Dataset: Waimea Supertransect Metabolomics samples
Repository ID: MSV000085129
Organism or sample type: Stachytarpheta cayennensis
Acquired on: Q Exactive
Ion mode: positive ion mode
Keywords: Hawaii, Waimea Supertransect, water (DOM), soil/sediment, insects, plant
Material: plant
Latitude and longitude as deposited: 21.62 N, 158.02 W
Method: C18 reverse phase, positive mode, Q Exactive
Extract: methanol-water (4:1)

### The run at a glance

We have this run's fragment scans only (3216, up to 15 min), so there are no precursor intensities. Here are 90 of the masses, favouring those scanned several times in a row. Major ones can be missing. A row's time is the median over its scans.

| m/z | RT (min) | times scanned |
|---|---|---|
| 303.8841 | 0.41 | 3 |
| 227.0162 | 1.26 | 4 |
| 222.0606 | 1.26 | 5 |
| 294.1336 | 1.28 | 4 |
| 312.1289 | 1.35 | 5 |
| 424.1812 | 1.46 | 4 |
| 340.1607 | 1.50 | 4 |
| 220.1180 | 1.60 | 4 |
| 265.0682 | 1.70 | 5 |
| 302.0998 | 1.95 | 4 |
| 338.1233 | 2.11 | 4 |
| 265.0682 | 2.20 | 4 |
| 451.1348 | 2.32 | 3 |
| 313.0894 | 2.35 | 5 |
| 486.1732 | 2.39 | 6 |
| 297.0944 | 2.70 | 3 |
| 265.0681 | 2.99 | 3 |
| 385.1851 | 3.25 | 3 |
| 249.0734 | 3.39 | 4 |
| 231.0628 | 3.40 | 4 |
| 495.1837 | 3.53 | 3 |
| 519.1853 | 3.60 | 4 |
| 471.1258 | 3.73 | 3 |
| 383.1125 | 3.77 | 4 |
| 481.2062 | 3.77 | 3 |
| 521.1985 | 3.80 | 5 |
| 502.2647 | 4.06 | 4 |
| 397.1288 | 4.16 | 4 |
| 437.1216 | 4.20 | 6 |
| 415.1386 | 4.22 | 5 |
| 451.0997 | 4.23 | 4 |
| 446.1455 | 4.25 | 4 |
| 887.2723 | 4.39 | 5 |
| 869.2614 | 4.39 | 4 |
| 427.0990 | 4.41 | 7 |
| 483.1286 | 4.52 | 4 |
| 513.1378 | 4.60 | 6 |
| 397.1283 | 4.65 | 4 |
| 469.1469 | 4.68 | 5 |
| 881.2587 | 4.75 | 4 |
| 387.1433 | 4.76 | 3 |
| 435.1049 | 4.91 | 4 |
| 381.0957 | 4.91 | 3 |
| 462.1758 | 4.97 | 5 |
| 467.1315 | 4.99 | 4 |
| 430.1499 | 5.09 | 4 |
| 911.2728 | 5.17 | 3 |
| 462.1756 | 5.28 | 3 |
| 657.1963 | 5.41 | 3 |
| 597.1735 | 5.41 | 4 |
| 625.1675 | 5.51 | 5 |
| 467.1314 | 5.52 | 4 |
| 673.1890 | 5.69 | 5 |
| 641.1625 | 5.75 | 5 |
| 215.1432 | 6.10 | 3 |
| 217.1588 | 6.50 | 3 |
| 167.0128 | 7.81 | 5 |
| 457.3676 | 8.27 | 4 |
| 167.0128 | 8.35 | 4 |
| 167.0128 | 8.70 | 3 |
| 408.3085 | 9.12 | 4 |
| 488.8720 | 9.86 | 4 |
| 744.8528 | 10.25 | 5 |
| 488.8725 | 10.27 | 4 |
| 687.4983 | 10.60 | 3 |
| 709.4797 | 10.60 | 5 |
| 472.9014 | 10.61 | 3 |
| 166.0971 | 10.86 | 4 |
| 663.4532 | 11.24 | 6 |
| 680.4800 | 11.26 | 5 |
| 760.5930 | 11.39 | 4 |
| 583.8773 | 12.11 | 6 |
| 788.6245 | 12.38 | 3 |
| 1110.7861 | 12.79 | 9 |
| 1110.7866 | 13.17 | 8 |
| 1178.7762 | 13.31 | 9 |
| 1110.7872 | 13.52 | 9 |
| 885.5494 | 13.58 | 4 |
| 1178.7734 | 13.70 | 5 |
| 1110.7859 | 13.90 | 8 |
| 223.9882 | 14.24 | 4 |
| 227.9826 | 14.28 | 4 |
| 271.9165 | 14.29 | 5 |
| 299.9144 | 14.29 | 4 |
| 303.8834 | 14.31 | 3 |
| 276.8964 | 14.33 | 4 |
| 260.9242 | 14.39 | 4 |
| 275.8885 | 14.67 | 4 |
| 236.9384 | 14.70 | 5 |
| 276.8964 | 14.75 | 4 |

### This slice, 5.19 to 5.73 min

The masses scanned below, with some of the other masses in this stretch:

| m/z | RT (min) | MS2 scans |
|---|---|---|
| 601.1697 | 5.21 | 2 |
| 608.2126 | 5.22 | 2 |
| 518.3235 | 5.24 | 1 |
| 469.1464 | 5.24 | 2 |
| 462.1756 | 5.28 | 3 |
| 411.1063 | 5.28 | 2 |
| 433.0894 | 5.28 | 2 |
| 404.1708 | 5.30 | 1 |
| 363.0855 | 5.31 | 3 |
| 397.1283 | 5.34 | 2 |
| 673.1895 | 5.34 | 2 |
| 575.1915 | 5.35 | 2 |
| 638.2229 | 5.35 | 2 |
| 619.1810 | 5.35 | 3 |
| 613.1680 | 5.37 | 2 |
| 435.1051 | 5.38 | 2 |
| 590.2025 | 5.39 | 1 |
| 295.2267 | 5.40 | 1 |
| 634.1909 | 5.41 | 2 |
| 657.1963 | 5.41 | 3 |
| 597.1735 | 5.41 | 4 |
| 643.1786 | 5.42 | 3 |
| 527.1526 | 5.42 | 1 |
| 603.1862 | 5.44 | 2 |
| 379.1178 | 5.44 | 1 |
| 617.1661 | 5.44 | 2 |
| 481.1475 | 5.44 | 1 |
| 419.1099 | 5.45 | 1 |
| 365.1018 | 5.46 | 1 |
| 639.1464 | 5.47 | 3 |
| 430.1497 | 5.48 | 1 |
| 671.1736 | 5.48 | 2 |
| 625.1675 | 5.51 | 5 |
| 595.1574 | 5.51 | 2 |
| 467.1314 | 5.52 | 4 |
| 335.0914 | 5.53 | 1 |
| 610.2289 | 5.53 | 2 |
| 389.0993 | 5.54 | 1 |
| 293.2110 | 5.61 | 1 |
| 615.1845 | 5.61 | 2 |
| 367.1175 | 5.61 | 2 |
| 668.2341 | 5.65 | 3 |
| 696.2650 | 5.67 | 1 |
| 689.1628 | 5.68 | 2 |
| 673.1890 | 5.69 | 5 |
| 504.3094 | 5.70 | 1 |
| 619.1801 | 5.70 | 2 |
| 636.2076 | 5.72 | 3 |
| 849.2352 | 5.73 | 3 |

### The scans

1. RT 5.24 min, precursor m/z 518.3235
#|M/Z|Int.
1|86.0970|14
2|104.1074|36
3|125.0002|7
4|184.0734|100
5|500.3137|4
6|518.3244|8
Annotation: Lipid: LPC 18:3 (C26H48NO7P, [M+H]+).
Peaks:
- 86.0970 C5H12N+
- 104.1074 C5H14NO+
- 125.0002 C2H6O4P+
- 184.0734 C5H15NO4P+
- 500.3137 C26H47NO6P+
- 518.3244 precursor

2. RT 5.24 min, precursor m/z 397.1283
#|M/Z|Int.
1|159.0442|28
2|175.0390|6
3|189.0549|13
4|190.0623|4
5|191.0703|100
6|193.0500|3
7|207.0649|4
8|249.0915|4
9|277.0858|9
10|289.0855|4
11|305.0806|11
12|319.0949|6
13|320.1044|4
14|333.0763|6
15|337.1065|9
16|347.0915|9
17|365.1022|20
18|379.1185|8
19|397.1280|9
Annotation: Composition C22H21O7+; not identified further. (p = 0.97).
Chance of each structure for C22H20O7 [M+H]+:
- 0.13 Preussomerin YT2, COC1CCC23Oc4cccc5c4C(Oc4ccc(O)c1c42)(O3)C(OC)CC5=O
- 0.03 COC(=O)C1=COC2OC3C(=Cc4ccc(C)c(OC)c4)C(=O)OC34C=CC1C24
- 0.84 none of these
Peaks:
- 159.0442 C10H7O2+
- 175.0390 C10H7O3+
- 189.0549 C11H9O3+
- 191.0703 C11H11O3+
- 207.0649 C11H11O4+
- 277.0858 C18H13O3+
- 289.0855 C19H13O3+
- 305.0806 C19H13O4+
- 333.0763 C20H13O5+
- 347.0915 C21H15O5+
- 365.1022 C21H17O6+
- 379.1185 C22H19O6+
- 397.1280 precursor

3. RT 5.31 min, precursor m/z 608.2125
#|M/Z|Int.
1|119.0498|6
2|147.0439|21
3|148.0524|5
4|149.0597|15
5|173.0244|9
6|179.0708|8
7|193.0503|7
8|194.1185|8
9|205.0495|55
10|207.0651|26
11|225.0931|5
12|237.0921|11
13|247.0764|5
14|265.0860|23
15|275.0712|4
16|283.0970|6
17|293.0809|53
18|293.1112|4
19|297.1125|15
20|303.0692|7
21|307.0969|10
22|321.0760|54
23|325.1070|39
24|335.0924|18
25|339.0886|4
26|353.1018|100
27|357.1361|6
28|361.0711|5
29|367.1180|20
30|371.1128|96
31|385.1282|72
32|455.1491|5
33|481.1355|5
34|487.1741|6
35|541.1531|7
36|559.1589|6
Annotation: C32H34NO11+; most likely C32H30O11 as [M+NH4]+. No structure assigned. (p = 0.91).
Peaks:
- 119.0498 C8H7O+
- 147.0439 C9H7O2+
- 149.0597 C9H9O2+
- 179.0708 C10H11O3+
- 193.0503 C10H9O4+
- 194.1185 C11H16NO2+
- 205.0495 C11H9O4+
- 207.0651 C11H11O4+
- 237.0921 C16H13O2+
- 247.0764 C17H11O2+
- 265.0860 C17H13O3+
- 275.0712 C18H11O3+
- 283.0970 C17H15O4+
- 293.0809 C18H13O4+
- 297.1125 C18H17O4+
- 307.0969 C19H15O4+
- 321.0760 C19H13O5+
- 325.1070 C19H17O5+
- 335.0924 C20H15O5+
- 353.1018 C20H17O6+
- 361.0711 C21H13O6+
- 367.1180 C21H19O6+
- 371.1128 C20H19O7+
- 385.1282 C21H21O7+
- 455.1491 C28H23O6+

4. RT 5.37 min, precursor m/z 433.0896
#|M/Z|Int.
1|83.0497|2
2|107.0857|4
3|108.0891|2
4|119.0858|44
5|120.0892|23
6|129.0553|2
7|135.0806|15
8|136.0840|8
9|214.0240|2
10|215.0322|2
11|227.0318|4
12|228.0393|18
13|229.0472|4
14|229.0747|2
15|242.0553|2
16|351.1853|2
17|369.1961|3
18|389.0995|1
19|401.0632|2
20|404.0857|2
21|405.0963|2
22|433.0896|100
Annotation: C22H18NaO8+; most likely C22H18O8 as [M+Na]+. No structure assigned. (p = 0.92).
Peaks:
- 107.0857 C8H11+
- 119.0858 C9H11+
- 135.0806 C9H11O+
- 215.0322 C10H8NaO4+
- 227.0318 C11H8NaO4+
- 228.0393 C11H9NaO4+•
- 229.0472 C11H10NaO4+
- 401.0632 C21H14NaO7+
- 433.0896 precursor

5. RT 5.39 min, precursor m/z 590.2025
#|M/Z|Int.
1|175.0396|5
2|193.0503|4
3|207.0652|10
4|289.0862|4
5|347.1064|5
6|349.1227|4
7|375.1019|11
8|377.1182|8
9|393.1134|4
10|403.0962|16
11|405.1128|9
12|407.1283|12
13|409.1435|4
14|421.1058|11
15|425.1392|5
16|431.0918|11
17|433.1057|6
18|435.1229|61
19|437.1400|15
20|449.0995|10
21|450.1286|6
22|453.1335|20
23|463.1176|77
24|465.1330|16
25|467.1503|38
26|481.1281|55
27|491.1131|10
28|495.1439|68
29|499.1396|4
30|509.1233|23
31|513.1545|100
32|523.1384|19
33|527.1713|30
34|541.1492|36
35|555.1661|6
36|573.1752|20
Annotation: C32H32NO10+; most likely C32H28O10 as [M+NH4]+. No structure assigned. (p = 0.91).
Peaks:
- 175.0396 C10H7O3+
- 193.0503 C10H9O4+
- 207.0652 C11H11O4+
- 289.0862 C19H13O3+
- 347.1064 C25H15O2+
- 349.1227 C25H17O2+
- 377.1182 C26H17O3+
- 407.1283 C27H19O4+
- 425.1392 C27H21O5+
- 437.1400 C28H21O5+
- 453.1335 C28H21O6+
- 463.1176 C29H19O6+
- 465.1330 C29H21O6+
- 467.1503 C29H23O6+
- 481.1281 C29H21O7+
- 491.1131 C30H19O7+
- 495.1439 C30H23O7+
- 499.1396 C29H23O8+
- 509.1233 C30H21O8+
- 513.1545 C30H25O8+
- 523.1384 C31H23O8+
- 527.1713 C31H27O8+
- 541.1492 C31H25O9+
- 555.1661 C32H27O9+
- 573.1752 C32H29O10+

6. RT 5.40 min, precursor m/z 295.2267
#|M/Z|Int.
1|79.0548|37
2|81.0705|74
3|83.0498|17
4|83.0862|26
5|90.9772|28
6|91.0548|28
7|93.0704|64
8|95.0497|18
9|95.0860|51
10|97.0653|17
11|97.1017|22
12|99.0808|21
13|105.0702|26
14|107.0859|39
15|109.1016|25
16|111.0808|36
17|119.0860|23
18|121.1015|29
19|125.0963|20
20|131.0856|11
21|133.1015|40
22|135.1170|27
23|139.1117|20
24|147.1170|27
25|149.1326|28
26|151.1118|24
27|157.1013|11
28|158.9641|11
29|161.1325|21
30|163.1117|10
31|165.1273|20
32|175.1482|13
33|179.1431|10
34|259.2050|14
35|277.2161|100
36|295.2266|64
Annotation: Composition C18H31O3+; not identified further. (p = 1.00).
Peaks:
- 79.0548 C6H7+
- 81.0705 C6H9+
- 83.0498 C5H7O+
- 83.0862 C6H11+
- 91.0548 C7H7+
- 93.0704 C7H9+
- 95.0497 C6H7O+
- 95.0860 C7H11+
- 97.0653 C6H9O+
- 97.1017 C7H13+
- 99.0808 C6H11O+
- 105.0702 C8H9+
- 107.0859 C8H11+
- 109.1016 C8H13+
- 111.0808 C7H11O+
- 119.0860 C9H11+
- 121.1015 C9H13+
- 125.0963 C8H13O+
- 131.0856 C10H11+
- 133.1015 C10H13+
- 135.1170 C10H15+
- 139.1117 C9H15O+
- 147.1170 C11H15+
- 149.1326 C11H17+
- 151.1118 C10H15O+
- 157.1013 C12H13+
- 161.1325 C12H17+
- 163.1117 C11H15O+
- 165.1273 C11H17O+
- 175.1482 C13H19+
- 179.1431 C12H19O+
- 277.2161 C18H29O2+
- 295.2266 precursor

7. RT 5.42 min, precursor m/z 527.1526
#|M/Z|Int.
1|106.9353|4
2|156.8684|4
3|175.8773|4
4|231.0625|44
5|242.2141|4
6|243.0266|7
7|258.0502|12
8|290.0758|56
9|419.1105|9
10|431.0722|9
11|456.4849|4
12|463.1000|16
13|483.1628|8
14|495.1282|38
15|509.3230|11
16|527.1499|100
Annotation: Mass differences fit CH4O to 495.1282, CO2 to 483.1628.

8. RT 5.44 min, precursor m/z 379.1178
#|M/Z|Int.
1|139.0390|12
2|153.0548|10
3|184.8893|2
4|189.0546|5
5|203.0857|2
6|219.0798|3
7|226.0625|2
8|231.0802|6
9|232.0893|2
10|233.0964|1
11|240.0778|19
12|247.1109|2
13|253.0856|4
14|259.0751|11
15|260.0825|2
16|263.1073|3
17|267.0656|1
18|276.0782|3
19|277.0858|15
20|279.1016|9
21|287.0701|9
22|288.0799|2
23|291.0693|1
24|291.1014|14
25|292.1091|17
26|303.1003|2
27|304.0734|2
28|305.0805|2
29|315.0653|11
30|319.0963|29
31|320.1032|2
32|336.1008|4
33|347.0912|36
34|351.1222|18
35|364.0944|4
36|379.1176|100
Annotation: Composition C22H19O6+; not identified further. (p = 0.92).
Peaks:
- 139.0390 C7H7O3+
- 153.0548 C8H9O3+
- 189.0546 C11H9O3+
- 203.0857 C16H11+
- 231.0802 C17H11O+
- 240.0778 C15H12O3+•
- 253.0856 C16H13O3+
- 259.0751 C18H11O2+
- 263.1073 C18H15O2+
- 277.0858 C18H13O3+
- 279.1016 C18H15O3+
- 287.0701 C19H11O3+
- 291.1014 C19H15O3+
- 292.1091 C19H16O3+•
- 305.0805 C19H13O4+
- 315.0653 C20H11O4+
- 319.0963 C20H15O4+
- 336.1008 C20H16O5+•
- 347.0912 C21H15O5+
- 351.1222 C21H19O5+
- 364.0944 C21H16O6+•
- 379.1176 precursor

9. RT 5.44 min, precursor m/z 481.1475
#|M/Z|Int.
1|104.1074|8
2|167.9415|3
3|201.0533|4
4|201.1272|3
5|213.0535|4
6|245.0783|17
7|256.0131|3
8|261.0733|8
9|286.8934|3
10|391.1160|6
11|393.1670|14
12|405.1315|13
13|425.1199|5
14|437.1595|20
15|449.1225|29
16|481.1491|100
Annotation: C24H26NaO9+; most likely C24H26O9 as [M+Na]+. No structure assigned. (p = 0.91).
Peaks:
- 201.0533 C10H10NaO3+
- 201.1272 C14H17O+
- 213.0535 C11H10NaO3+
- 245.0783 C12H14NaO4+
- 261.0733 C12H14NaO5+
- 391.1160 C21H20NaO6+
- 393.1670 C22H26NaO5+
- 405.1315 C22H22NaO6+
- 437.1595 C23H26NaO7+
- 449.1225 C23H22NaO8+
- 481.1491 precursor

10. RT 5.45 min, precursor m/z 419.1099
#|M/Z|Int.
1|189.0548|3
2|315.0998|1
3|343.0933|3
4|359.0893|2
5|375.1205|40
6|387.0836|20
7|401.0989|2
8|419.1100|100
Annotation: C22H20NaO7+; most likely C22H20O7 as [M+Na]+. No structure assigned. (p = 0.92).
Peaks:
- 189.0548 C11H9O3+
- 359.0893 C20H16NaO5+
- 375.1205 C21H20NaO5+
- 387.0836 C21H16NaO6+
- 419.1100 precursor

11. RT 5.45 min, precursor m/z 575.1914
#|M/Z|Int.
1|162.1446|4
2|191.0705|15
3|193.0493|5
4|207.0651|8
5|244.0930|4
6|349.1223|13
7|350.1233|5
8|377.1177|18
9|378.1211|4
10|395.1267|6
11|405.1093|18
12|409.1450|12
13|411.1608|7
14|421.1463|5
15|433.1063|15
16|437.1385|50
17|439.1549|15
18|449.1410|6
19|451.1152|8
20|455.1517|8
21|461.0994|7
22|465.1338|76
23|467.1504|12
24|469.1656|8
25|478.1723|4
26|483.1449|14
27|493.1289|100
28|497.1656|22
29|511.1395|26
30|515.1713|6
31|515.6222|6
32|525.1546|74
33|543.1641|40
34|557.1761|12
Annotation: C32H31O10+; most likely C32H30O10 as [M+H]+. No structure assigned. (p = 0.92).
Peaks:
- 191.0705 C11H11O3+
- 193.0493 C10H9O4+
- 207.0651 C11H11O4+
- 349.1223 C25H17O2+
- 377.1177 C26H17O3+
- 409.1450 C27H21O4+
- 411.1608 C27H23O4+
- 437.1385 C28H21O5+
- 439.1549 C28H23O5+
- 449.1410 C29H21O5+
- 455.1517 C28H23O6+
- 465.1338 C29H21O6+
- 467.1504 C29H23O6+
- 469.1656 C29H25O6+
- 483.1449 C29H23O7+
- 493.1289 C30H21O7+
- 511.1395 C30H23O8+
- 515.1713 C30H27O8+
- 525.1546 C31H25O8+

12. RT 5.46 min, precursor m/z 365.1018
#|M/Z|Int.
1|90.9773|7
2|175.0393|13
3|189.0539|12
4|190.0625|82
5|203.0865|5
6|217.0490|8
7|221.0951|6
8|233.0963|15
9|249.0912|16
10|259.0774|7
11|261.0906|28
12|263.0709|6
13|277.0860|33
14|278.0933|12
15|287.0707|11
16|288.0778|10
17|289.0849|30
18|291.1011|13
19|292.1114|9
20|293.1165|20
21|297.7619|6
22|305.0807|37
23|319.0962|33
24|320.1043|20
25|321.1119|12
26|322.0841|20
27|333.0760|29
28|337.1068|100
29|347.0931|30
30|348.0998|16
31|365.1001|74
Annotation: Mass differences fit H2O to 347.0931, CO to 337.1068, CH2O2 to 319.0962, C2H4O2 to 305.0807. Formula candidates: C13H21N2O8S+ 0.11.

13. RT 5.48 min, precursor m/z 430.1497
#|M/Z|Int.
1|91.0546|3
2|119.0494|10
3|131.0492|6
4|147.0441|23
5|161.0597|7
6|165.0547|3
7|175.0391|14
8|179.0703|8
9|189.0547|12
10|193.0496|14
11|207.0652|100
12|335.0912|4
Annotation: Composition C22H24NO8+; not identified further. (p = 0.98).
Peaks:
- 119.0494 C8H7O+
- 131.0492 C9H7O+
- 147.0441 C9H7O2+
- 161.0597 C10H9O2+
- 175.0391 C10H7O3+
- 179.0703 C10H11O3+
- 189.0547 C11H9O3+
- 193.0496 C10H9O4+
- 207.0652 C11H11O4+

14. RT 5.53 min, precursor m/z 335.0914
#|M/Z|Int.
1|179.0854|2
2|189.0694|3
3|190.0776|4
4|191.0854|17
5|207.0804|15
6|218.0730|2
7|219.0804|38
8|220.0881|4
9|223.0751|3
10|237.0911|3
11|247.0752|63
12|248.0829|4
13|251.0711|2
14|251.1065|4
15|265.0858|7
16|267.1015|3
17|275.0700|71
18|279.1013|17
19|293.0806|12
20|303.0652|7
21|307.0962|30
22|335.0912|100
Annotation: Composition C20H15O5+; not identified further. (p = 1.00).
Peaks:
- 189.0694 C15H9+
- 191.0854 C15H11+
- 207.0804 C15H11O+
- 219.0804 C16H11O+
- 237.0911 C16H13O2+
- 247.0752 C17H11O2+
- 251.1065 C17H15O2+
- 265.0858 C17H13O3+
- 275.0700 C18H11O3+
- 279.1013 C18H15O3+
- 293.0806 C18H13O4+
- 303.0652 C19H11O4+
- 307.0962 C19H15O4+
- 335.0912 precursor

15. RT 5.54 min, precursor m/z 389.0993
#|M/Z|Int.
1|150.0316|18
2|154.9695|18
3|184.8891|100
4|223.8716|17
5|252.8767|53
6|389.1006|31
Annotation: Composition C21H18NaO6+; not identified further. Another ion of the same compound would help confirm this.

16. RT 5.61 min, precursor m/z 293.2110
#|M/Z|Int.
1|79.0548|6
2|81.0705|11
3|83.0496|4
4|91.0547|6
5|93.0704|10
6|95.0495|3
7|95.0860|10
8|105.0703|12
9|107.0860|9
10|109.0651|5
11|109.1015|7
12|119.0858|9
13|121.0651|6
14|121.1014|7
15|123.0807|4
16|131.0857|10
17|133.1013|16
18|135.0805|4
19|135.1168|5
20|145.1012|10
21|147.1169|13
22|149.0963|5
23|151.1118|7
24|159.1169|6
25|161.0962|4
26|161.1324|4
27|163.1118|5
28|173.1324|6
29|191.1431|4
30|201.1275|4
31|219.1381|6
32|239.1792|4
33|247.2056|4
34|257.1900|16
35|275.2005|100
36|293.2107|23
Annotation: Composition C18H29O3+; not identified further. (p = 1.00).
Peaks:
- 79.0548 C6H7+
- 81.0705 C6H9+
- 91.0547 C7H7+
- 93.0704 C7H9+
- 95.0860 C7H11+
- 105.0703 C8H9+
- 107.0860 C8H11+
- 109.0651 C7H9O+
- 109.1015 C8H13+
- 119.0858 C9H11+
- 121.0651 C8H9O+
- 121.1014 C9H13+
- 131.0857 C10H11+
- 133.1013 C10H13+
- 135.1168 C10H15+
- 145.1012 C11H13+
- 147.1169 C11H15+
- 149.0963 C10H13O+
- 151.1118 C10H15O+
- 159.1169 C12H15+
- 163.1118 C11H15O+
- 173.1324 C13H17+
- 219.1381 C14H19O2+
- 239.1792 C18H23+
- 257.1900 C18H25O+
- 275.2005 C18H27O2+
- 293.2107 precursor

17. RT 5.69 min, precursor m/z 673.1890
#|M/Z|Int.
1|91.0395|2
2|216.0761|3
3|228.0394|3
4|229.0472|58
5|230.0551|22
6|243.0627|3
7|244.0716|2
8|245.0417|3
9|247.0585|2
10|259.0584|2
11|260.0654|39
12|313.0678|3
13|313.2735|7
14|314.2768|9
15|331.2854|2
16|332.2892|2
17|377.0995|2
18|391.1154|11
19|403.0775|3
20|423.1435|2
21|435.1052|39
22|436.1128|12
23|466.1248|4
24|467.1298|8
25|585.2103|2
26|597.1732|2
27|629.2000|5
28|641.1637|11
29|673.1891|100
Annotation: C34H34NaO13+; most likely C34H34O13 as [M+Na]+. No structure assigned. (p = 0.92).
Peaks:
- 229.0472 C11H10NaO4+
- 230.0551 C11H11NaO4+•
- 243.0627 C12H12NaO4+
- 245.0417 C11H10NaO5+
- 247.0585 C11H12NaO5+
- 260.0654 C12H13NaO5+•
- 377.0995 C20H18NaO6+
- 391.1154 C21H20NaO6+
- 435.1052 C22H20NaO8+
- 436.1128 C22H21NaO8+•
- 467.1298 C32H19O4+
- 629.2000 C33H34NaO11+
- 641.1637 C33H30NaO12+
- 673.1891 precursor

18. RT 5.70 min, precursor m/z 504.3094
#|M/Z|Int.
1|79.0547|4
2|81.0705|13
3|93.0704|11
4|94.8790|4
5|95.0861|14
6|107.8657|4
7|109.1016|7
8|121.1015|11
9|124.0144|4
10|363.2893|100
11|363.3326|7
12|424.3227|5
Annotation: lysophosphatidylethanolamine; LPE 20:3; C25H46NO7P; [M+H]+.
Peaks:
- 81.0705 C6H9+
- 93.0704 C7H9+
- 95.0861 C7H11+
- 109.1016 C8H13+
- 121.1015 C9H13+
- 363.2893 C23H39O3+

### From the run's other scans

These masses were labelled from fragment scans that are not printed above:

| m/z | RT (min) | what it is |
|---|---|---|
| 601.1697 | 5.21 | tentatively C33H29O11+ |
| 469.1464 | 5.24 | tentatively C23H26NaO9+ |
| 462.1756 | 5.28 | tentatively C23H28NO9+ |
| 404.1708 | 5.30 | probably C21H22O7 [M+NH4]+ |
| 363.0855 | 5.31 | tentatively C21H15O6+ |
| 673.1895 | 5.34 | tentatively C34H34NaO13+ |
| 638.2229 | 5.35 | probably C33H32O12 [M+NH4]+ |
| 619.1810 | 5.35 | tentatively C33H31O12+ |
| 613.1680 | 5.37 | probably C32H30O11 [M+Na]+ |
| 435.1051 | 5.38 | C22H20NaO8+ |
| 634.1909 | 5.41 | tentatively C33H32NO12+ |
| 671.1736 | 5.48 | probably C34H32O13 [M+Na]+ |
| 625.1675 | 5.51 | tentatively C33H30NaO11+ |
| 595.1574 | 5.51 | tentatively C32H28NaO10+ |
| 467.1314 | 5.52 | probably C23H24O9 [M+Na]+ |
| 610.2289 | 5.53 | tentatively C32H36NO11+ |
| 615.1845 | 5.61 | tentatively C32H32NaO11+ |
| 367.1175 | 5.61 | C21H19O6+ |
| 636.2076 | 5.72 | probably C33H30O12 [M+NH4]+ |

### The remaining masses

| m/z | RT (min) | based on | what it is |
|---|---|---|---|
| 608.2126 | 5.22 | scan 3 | probably C32H30O11 [M+NH4]+ |
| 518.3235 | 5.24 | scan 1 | LPC 18:3, C26H48NO7P [M+H]+ |
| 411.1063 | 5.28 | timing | probably [M+H]+ of the molecule that gives 433.0894 (C22H18O8) |
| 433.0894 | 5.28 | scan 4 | probably C22H18O8 [M+Na]+ |
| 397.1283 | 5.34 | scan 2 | C22H21O7+ |
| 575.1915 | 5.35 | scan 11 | probably C32H30O10 [M+H]+ |
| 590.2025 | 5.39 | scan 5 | probably C32H28O10 [M+NH4]+ |
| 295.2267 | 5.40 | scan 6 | C18H31O3+ |
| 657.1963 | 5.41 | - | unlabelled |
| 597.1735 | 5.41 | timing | probably [M+Na]+ of the molecule that gives 575.1915 (C32H30O10) |
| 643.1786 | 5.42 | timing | probably [M+Na]+ of the molecule that gives 638.2229 (C33H32O12) |
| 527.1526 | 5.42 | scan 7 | unlabelled |
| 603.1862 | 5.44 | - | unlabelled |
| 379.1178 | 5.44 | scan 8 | C22H19O6+ |
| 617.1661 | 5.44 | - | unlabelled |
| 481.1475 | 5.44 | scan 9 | probably C24H26O9 [M+Na]+ |
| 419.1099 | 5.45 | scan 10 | probably C22H20O7 [M+Na]+ |
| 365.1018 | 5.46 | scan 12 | unlabelled |
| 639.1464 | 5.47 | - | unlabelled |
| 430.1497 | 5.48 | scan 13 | C22H24NO8+ |
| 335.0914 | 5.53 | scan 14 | C20H15O5+ |
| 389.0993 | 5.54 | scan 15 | probably C21H18NaO6+ |
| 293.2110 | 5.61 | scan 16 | C18H29O3+ |
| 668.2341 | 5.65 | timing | probably [M+NH4]+ of the molecule that gives 673.1890 (C34H34O13) |
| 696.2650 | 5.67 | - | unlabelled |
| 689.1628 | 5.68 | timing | probably [M+K]+ of the molecule that gives 673.1890 (C34H34O13) |
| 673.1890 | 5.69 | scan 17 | probably C34H34O13 [M+Na]+ |
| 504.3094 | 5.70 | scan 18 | LPE 20:3, C25H46NO7P [M+H]+ |
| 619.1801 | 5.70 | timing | probably [M+H]+ of the molecule that gives 636.2076 (C33H30O12) |
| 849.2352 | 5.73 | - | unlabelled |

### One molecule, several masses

- At 5.28 min, 2 masses probably come from one molecule, C22H18O8: 433.0894 [M+Na]+ and 411.1063 [M+H]+.
- At 5.35 min, 2 masses probably come from one molecule, C32H30O10: 575.1915 [M+H]+ and 597.1735 [M+Na]+.
- At 5.35 min, 2 masses probably come from one molecule, C33H32O12: 638.2229 [M+NH4]+ and 643.1786 [M+Na]+.
- At 5.69 min, 3 masses probably come from one molecule, C34H34O13: 673.1890 [M+Na]+, 668.2341 [M+NH4]+ and 689.1628 [M+K]+.
- At 5.72 min, 2 masses probably come from one molecule, C33H30O12: 636.2076 [M+NH4]+ and 619.1801 [M+H]+.